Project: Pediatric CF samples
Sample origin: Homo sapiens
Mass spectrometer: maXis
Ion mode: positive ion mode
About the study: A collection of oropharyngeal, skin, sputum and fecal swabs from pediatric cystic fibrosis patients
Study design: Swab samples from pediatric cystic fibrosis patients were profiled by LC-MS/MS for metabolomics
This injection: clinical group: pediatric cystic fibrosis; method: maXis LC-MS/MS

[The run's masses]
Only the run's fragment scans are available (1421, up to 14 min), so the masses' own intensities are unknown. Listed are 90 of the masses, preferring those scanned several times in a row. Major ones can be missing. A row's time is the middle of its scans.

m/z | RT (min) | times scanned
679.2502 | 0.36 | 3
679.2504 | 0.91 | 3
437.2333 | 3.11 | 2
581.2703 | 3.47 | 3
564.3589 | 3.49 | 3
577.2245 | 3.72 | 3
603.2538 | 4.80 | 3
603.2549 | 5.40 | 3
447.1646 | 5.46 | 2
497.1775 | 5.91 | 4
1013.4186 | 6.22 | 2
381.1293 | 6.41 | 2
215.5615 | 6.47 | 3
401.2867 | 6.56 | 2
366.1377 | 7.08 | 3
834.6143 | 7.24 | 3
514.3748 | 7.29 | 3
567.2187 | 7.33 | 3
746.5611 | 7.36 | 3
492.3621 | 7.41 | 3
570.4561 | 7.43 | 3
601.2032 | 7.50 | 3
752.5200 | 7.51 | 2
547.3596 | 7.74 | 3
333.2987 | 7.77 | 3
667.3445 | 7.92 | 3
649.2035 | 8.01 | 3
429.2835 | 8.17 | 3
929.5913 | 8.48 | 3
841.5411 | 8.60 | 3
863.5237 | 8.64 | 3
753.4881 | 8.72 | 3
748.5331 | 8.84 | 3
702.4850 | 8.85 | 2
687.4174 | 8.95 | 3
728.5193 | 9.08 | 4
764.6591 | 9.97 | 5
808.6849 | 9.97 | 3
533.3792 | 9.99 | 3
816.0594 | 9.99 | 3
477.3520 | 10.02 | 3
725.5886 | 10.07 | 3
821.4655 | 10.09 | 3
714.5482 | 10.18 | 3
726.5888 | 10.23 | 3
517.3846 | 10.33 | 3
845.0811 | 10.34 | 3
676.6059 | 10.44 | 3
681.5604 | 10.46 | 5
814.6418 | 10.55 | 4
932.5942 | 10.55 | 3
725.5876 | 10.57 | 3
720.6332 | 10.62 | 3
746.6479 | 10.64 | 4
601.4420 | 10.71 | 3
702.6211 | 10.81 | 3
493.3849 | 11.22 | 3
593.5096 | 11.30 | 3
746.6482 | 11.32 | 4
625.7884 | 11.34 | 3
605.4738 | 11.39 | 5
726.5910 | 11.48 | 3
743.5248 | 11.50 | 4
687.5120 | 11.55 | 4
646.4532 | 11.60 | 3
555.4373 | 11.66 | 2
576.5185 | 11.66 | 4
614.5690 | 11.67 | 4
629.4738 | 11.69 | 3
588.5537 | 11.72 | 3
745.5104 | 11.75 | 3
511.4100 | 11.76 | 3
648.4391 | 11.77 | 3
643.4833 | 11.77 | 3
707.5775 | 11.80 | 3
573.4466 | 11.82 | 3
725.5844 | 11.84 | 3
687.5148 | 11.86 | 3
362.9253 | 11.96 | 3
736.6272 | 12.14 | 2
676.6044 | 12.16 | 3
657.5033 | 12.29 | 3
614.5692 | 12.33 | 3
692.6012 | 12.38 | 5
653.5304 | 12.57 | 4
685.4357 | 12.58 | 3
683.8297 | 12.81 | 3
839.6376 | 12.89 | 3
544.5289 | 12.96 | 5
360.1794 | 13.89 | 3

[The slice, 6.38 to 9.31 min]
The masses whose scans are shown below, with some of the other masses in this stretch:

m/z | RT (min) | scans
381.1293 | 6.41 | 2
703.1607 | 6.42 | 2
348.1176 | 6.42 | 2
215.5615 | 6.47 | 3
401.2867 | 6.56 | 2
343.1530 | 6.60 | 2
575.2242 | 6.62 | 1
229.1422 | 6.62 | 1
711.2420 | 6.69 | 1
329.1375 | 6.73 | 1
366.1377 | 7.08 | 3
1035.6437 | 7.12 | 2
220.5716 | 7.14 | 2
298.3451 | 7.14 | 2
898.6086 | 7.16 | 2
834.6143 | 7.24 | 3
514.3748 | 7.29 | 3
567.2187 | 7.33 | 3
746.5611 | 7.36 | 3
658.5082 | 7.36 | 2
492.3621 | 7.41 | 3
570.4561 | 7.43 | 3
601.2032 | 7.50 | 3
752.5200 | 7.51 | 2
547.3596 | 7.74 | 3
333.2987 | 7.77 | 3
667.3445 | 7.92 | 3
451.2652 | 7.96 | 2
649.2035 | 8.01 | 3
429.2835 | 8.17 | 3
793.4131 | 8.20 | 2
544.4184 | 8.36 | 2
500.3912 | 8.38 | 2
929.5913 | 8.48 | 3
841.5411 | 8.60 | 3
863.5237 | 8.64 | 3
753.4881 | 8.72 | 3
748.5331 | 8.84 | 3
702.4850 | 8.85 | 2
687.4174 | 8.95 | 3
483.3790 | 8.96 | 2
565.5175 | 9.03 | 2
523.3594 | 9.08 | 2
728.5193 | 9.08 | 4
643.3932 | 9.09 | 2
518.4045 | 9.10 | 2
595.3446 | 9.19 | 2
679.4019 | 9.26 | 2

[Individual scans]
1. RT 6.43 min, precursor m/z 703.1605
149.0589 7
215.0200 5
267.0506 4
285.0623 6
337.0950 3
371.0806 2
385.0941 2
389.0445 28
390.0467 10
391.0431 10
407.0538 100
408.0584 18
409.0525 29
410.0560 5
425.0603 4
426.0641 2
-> Formula candidates: C28H35N2O17S+, score 0.13.

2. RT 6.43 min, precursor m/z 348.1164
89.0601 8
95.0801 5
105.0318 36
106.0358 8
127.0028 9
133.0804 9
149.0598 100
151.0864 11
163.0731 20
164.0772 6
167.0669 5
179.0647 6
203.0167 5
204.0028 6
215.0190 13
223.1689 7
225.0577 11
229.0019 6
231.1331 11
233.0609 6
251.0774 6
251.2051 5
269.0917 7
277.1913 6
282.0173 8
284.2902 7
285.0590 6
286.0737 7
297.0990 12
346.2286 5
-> By mass alone: 151.0864 C8H11N2O+, 127.0028 C5H3O4+, 89.0601 C4H9O2+.

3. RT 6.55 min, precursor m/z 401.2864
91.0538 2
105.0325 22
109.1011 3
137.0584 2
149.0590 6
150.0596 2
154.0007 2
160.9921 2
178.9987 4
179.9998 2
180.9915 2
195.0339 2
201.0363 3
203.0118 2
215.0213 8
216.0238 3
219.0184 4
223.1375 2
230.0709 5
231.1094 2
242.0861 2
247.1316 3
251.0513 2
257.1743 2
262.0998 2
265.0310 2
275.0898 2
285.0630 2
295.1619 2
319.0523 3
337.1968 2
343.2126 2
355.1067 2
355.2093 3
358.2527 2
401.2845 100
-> By mass alone: 109.1011 C8H13+, 91.0538 C7H7+.

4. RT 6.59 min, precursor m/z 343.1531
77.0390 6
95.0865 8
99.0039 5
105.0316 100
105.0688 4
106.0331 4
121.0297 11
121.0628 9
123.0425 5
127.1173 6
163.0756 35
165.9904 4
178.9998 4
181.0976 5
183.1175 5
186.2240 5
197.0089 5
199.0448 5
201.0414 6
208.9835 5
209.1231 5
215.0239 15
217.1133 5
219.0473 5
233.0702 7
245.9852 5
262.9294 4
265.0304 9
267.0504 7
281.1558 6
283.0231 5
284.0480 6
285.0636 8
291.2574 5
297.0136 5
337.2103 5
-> The ion is C20H23O5+. Some main peaks are unassigned, so the spectrum may be mixed.

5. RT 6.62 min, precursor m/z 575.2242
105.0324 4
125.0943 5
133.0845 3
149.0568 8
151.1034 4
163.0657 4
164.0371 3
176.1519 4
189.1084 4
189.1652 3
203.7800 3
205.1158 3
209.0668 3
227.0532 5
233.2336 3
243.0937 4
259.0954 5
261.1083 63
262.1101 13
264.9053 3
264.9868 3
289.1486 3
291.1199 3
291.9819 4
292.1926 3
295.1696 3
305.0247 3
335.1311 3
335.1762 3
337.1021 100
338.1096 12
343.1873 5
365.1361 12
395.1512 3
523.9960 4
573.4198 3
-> Tentative composition C31H36NaO9+. Confidence 0.60.
Peaks: 343.1873 = C19H28NaO4+; 337.1021 = C18H18NaO5+; 261.1083 = C13H18NaO4+; 259.0954 = C15H15O4+; 227.0532 = C10H11O6+; 149.0568 = C7H10NaO2+

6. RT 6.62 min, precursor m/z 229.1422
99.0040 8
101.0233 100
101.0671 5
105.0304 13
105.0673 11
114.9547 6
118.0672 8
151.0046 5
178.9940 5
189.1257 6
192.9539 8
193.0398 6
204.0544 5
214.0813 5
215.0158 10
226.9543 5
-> Tentative composition C12H21O4+. Confidence 0.64.
Structure candidates for C12H20O4 [M+H]+, most likely first: Octenylsuccinic acid, C=CCCCCCCOC(=O)CCC(=O)O, p=0.17; other, p=0.83
Peaks: 101.0233 = C4H5O3+

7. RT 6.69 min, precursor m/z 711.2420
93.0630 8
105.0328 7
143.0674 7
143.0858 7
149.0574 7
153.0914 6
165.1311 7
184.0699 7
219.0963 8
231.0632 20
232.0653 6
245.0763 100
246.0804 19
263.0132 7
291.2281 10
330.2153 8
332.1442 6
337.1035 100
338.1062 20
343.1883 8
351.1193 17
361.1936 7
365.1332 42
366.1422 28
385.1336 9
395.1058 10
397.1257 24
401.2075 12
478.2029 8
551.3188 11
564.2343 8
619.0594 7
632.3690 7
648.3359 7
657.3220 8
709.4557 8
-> Tentative composition C38H40NaO12+. A better scan would help confirm this. Confidence 0.75.
Peaks: 401.2075 = C25H30NaO3+; 385.1336 = C14H25O12+; 366.1422 = C20H23NaO5+•; 361.1936 = C28H25+; 351.1193 = C19H20NaO5+; 337.1035 = C18H18NaO5+; 231.0632 = C11H12NaO4+; 153.0914 = C9H13O2+; 149.0574 = C7H10NaO2+; 143.0858 = C11H11+; 143.0674 = C5H12NaO3+; 105.0328 = C7H5O+

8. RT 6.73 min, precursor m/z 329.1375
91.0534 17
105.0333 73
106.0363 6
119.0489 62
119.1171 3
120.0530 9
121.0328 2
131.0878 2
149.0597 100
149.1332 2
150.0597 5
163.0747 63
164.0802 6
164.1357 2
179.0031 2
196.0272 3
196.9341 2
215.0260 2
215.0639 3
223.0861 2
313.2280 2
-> [M+H]+ of C19H20O5; best candidate, uncertain: 2-(2-benzoyloxyethoxy)ethyl 4-methylbenzoate, Cc1ccc(C(=O)OCCOCCOC(=O)c2ccccc2)cc1. Confidence 0.59. Likely class: Benzene and substituted derivatives.
Structure candidates for C19H20O5 [M+H]+, most likely first: 2-(2-benzoyloxyethoxy)ethyl 4-methylbenzoate, Cc1ccc(C(=O)OCCOCCOC(=O)c2ccccc2)cc1, p=0.59; other, p=0.41
Peaks: 163.0747 = C10H11O2+; 149.0597 = C9H9O2+; 119.0489 = C8H7O+; 105.0333 = C7H5O+; 91.0534 = C7H7+

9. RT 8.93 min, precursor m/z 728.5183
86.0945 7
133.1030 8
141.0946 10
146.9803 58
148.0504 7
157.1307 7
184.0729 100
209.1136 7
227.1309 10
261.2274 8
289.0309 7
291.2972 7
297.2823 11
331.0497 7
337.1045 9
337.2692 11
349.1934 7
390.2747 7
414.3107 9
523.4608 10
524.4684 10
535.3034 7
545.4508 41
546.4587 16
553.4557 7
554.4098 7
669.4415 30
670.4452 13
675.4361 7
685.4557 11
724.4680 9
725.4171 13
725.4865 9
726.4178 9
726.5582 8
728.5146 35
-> Tentative composition C38H76NNaO8P+. Confidence 0.83. Likely class: Glycerophospholipids.
Peaks: 728.5146 = C38H76NNaO8P+ (precursor); 669.4415 = C35H67NaO8P+; 545.4508 = C33H62NaO4+; 337.2692 = C19H38NaO3+; 227.1309 = C15H17NO+•; 209.1136 = C10H18NaO3+

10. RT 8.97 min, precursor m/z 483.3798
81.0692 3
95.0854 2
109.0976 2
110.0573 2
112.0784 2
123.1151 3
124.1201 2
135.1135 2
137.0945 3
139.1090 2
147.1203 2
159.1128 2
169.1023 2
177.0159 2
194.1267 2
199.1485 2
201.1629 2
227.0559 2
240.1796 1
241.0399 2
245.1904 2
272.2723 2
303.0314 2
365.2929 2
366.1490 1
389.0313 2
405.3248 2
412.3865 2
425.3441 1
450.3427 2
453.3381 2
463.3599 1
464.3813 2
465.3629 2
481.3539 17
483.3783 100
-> Tentative composition C30H52NaO3+. A better scan would help confirm this.

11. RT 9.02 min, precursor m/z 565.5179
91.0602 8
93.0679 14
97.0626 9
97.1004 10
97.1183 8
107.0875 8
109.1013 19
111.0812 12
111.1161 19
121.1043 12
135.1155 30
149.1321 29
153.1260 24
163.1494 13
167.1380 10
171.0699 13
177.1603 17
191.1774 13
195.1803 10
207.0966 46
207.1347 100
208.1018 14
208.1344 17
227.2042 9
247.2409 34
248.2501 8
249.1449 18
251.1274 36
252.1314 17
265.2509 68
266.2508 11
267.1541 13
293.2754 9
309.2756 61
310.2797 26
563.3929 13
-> The ion is C36H69O4+. Some main peaks are unassigned, so the spectrum may be mixed.

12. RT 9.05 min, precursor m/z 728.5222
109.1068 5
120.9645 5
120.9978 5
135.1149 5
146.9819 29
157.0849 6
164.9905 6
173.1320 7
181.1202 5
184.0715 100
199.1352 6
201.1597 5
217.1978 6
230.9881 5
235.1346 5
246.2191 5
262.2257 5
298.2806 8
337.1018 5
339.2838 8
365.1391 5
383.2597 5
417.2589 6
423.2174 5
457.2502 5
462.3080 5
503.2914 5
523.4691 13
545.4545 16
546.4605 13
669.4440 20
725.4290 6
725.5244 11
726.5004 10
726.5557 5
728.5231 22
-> Ion C40H75NO8P+, likely [M+H]+ of C40H74NO8P; structure open. Confidence 0.78. Likely class: Glycerophospholipids.
Peaks: 728.5231 = C40H75NO8P+ (precursor); 669.4440 = C37H66O8P+; 546.4605 = C31H65NO4P+; 545.4545 = C35H61O4+; 523.4691 = C33H63O4+; 417.2589 = C18H42O8P+; 173.1320 = C13H17+; 157.0849 = C8H13O3+

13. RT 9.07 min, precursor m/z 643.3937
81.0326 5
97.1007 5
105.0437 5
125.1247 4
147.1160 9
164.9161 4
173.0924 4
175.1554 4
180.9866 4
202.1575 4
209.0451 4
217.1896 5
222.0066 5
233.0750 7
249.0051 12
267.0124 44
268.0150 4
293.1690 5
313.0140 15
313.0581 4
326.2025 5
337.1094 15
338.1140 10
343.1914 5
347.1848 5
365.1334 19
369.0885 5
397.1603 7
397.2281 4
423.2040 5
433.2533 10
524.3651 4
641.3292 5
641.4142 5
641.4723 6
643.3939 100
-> By mass alone: 147.1160 C11H15+, 105.0437 C6H5N2+, 97.1007 C7H13+.

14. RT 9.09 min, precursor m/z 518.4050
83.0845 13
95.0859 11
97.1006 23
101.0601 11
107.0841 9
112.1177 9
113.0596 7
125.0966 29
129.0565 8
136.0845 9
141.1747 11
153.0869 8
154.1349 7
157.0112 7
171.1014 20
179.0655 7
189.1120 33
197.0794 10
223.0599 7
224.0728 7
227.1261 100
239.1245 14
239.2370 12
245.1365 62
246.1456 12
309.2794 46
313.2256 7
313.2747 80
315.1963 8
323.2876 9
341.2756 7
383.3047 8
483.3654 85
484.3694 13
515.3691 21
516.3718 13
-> Tentative composition C28H56NO7+.
Peaks: 483.3654 = C28H51O6+; 309.2794 = C20H37O2+; 245.1365 = C12H21O5+; 239.2370 = C16H31O+; 227.1261 = C12H19O4+; 197.0794 = C10H13O4+; 189.1120 = C9H17O4+; 171.1014 = C9H15O3+; 125.0966 = C8H13O+; 113.0596 = C6H9O2+; 101.0601 = C5H9O2+; 97.1006 = C7H13+; 95.0859 = C7H11+; 83.0845 = C6H11+

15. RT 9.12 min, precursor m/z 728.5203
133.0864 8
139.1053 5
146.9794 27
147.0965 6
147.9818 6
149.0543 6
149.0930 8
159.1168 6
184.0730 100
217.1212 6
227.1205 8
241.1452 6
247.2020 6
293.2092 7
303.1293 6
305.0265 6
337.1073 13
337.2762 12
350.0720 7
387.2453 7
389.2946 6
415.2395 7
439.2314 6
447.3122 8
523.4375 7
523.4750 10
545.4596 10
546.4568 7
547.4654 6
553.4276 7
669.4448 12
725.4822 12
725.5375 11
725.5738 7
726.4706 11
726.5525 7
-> Likely the lipid PC 32:3 (C40H74NO8P, [M+H]+). Confidence 0.75.
Peaks: 669.4448 = C37H66O8P+; 523.4750 = C36H61NO+•; 337.2762 = C24H35N+•; 293.2092 = C18H29O3+; 217.1212 = C14H17O2+; 184.0730 = C5H15NO4P+; 159.1168 = C12H15+

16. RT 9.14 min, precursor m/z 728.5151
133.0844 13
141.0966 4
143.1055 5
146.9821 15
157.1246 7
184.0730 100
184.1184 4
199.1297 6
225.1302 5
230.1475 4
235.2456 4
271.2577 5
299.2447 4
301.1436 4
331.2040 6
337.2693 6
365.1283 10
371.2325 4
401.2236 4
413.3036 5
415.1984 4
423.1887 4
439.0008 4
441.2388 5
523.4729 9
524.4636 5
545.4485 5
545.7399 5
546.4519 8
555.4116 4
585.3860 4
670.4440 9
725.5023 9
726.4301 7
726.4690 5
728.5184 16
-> Tentative composition C38H76NNaO8P+. Confidence 0.90. Likely class: Glycerophospholipids. Another ion of the same compound would help confirm this.
Peaks: 728.5184 = C38H76NNaO8P+ (precursor); 585.3860 = C30H59NaO7P+; 555.4116 = C30H61NaO5P+; 337.2693 = C19H38NaO3+; 301.1436 = C18H21O4+; 199.1297 = C9H20NaO3+; 146.9821 = C2H5NaO4P+; 143.1055 = C8H15O2+

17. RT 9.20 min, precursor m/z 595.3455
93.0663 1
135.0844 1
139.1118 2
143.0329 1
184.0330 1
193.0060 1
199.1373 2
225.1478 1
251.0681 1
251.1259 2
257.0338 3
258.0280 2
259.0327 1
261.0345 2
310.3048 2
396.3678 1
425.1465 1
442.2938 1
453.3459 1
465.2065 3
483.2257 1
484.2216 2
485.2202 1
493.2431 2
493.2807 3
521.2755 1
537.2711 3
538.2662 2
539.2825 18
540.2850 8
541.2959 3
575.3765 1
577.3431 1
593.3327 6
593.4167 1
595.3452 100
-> Mass differences fit C4H8 to 539.2825. By mass alone: 139.1118 C9H15O+.

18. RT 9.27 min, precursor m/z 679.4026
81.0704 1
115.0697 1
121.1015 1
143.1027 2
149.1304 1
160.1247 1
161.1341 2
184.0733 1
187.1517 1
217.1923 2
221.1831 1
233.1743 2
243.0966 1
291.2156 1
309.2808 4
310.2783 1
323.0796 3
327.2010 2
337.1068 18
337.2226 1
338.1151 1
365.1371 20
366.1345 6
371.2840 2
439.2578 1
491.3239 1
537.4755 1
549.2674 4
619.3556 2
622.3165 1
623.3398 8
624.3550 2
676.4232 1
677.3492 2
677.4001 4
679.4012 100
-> Mass differences fit C4H8 to 623.3398. By mass alone: 121.1015 C9H13+, 81.0704 C6H9+.

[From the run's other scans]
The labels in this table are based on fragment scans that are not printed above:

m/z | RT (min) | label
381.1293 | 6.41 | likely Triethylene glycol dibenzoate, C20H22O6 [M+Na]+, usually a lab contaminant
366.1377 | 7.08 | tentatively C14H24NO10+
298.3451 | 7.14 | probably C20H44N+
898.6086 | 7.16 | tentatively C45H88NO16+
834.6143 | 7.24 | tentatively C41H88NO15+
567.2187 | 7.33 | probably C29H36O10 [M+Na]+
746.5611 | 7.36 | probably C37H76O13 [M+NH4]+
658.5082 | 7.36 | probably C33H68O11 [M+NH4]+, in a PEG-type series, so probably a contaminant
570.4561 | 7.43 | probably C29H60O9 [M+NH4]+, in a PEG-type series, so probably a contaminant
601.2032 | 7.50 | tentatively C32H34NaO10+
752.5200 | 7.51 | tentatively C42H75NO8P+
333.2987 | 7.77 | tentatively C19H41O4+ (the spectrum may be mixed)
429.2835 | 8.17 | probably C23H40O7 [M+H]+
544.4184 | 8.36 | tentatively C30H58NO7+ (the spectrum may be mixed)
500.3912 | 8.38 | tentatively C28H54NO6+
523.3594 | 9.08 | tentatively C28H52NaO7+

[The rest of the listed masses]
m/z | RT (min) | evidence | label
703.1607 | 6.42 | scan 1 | no label
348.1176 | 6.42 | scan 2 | no label
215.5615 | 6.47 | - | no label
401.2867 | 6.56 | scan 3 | no label
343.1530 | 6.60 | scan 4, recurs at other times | probably C20H23O5+ (the spectrum may be mixed) (perhaps background, or a peak's tail)
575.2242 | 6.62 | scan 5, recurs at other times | tentatively C31H36NaO9+ (perhaps background, or a peak's tail)
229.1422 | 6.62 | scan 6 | tentatively C12H21O4+
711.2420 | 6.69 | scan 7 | tentatively C38H40NaO12+
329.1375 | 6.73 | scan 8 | tentatively 2-(2-benzoyloxyethoxy)ethyl 4-methylbenzoate, C19H20O5 [M+H]+, usually a lab contaminant
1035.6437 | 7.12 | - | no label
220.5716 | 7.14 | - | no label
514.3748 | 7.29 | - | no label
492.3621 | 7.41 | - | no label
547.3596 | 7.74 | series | probably a PEG-type polymer or detergent, in a series with steps of C2H4O
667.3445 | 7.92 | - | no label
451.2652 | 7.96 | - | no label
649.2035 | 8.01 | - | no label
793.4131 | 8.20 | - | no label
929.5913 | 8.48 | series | probably a PEG-type polymer or detergent, in a series with steps of C2H4O
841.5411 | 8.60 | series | probably a PEG-type polymer or detergent, in a series with steps of C2H4O
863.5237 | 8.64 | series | probably a PEG-type polymer or detergent, in a series with steps of C2H4O
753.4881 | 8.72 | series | probably a PEG-type polymer or detergent, in a series with steps of C2H4O
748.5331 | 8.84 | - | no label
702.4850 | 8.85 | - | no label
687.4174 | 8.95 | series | probably a PEG-type polymer or detergent, in a series with steps of C2H4O
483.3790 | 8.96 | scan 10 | tentatively C30H52NaO3+
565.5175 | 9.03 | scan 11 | probably C36H69O4+ (the spectrum may be mixed)
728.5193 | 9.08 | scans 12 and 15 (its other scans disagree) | likely PC 32:3, C40H74NO8P [M+H]+
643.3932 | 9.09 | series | probably a PEG-type polymer or detergent, in a series with steps of C2H4O
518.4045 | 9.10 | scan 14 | tentatively C28H56NO7+
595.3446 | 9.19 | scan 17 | no label
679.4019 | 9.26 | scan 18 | no label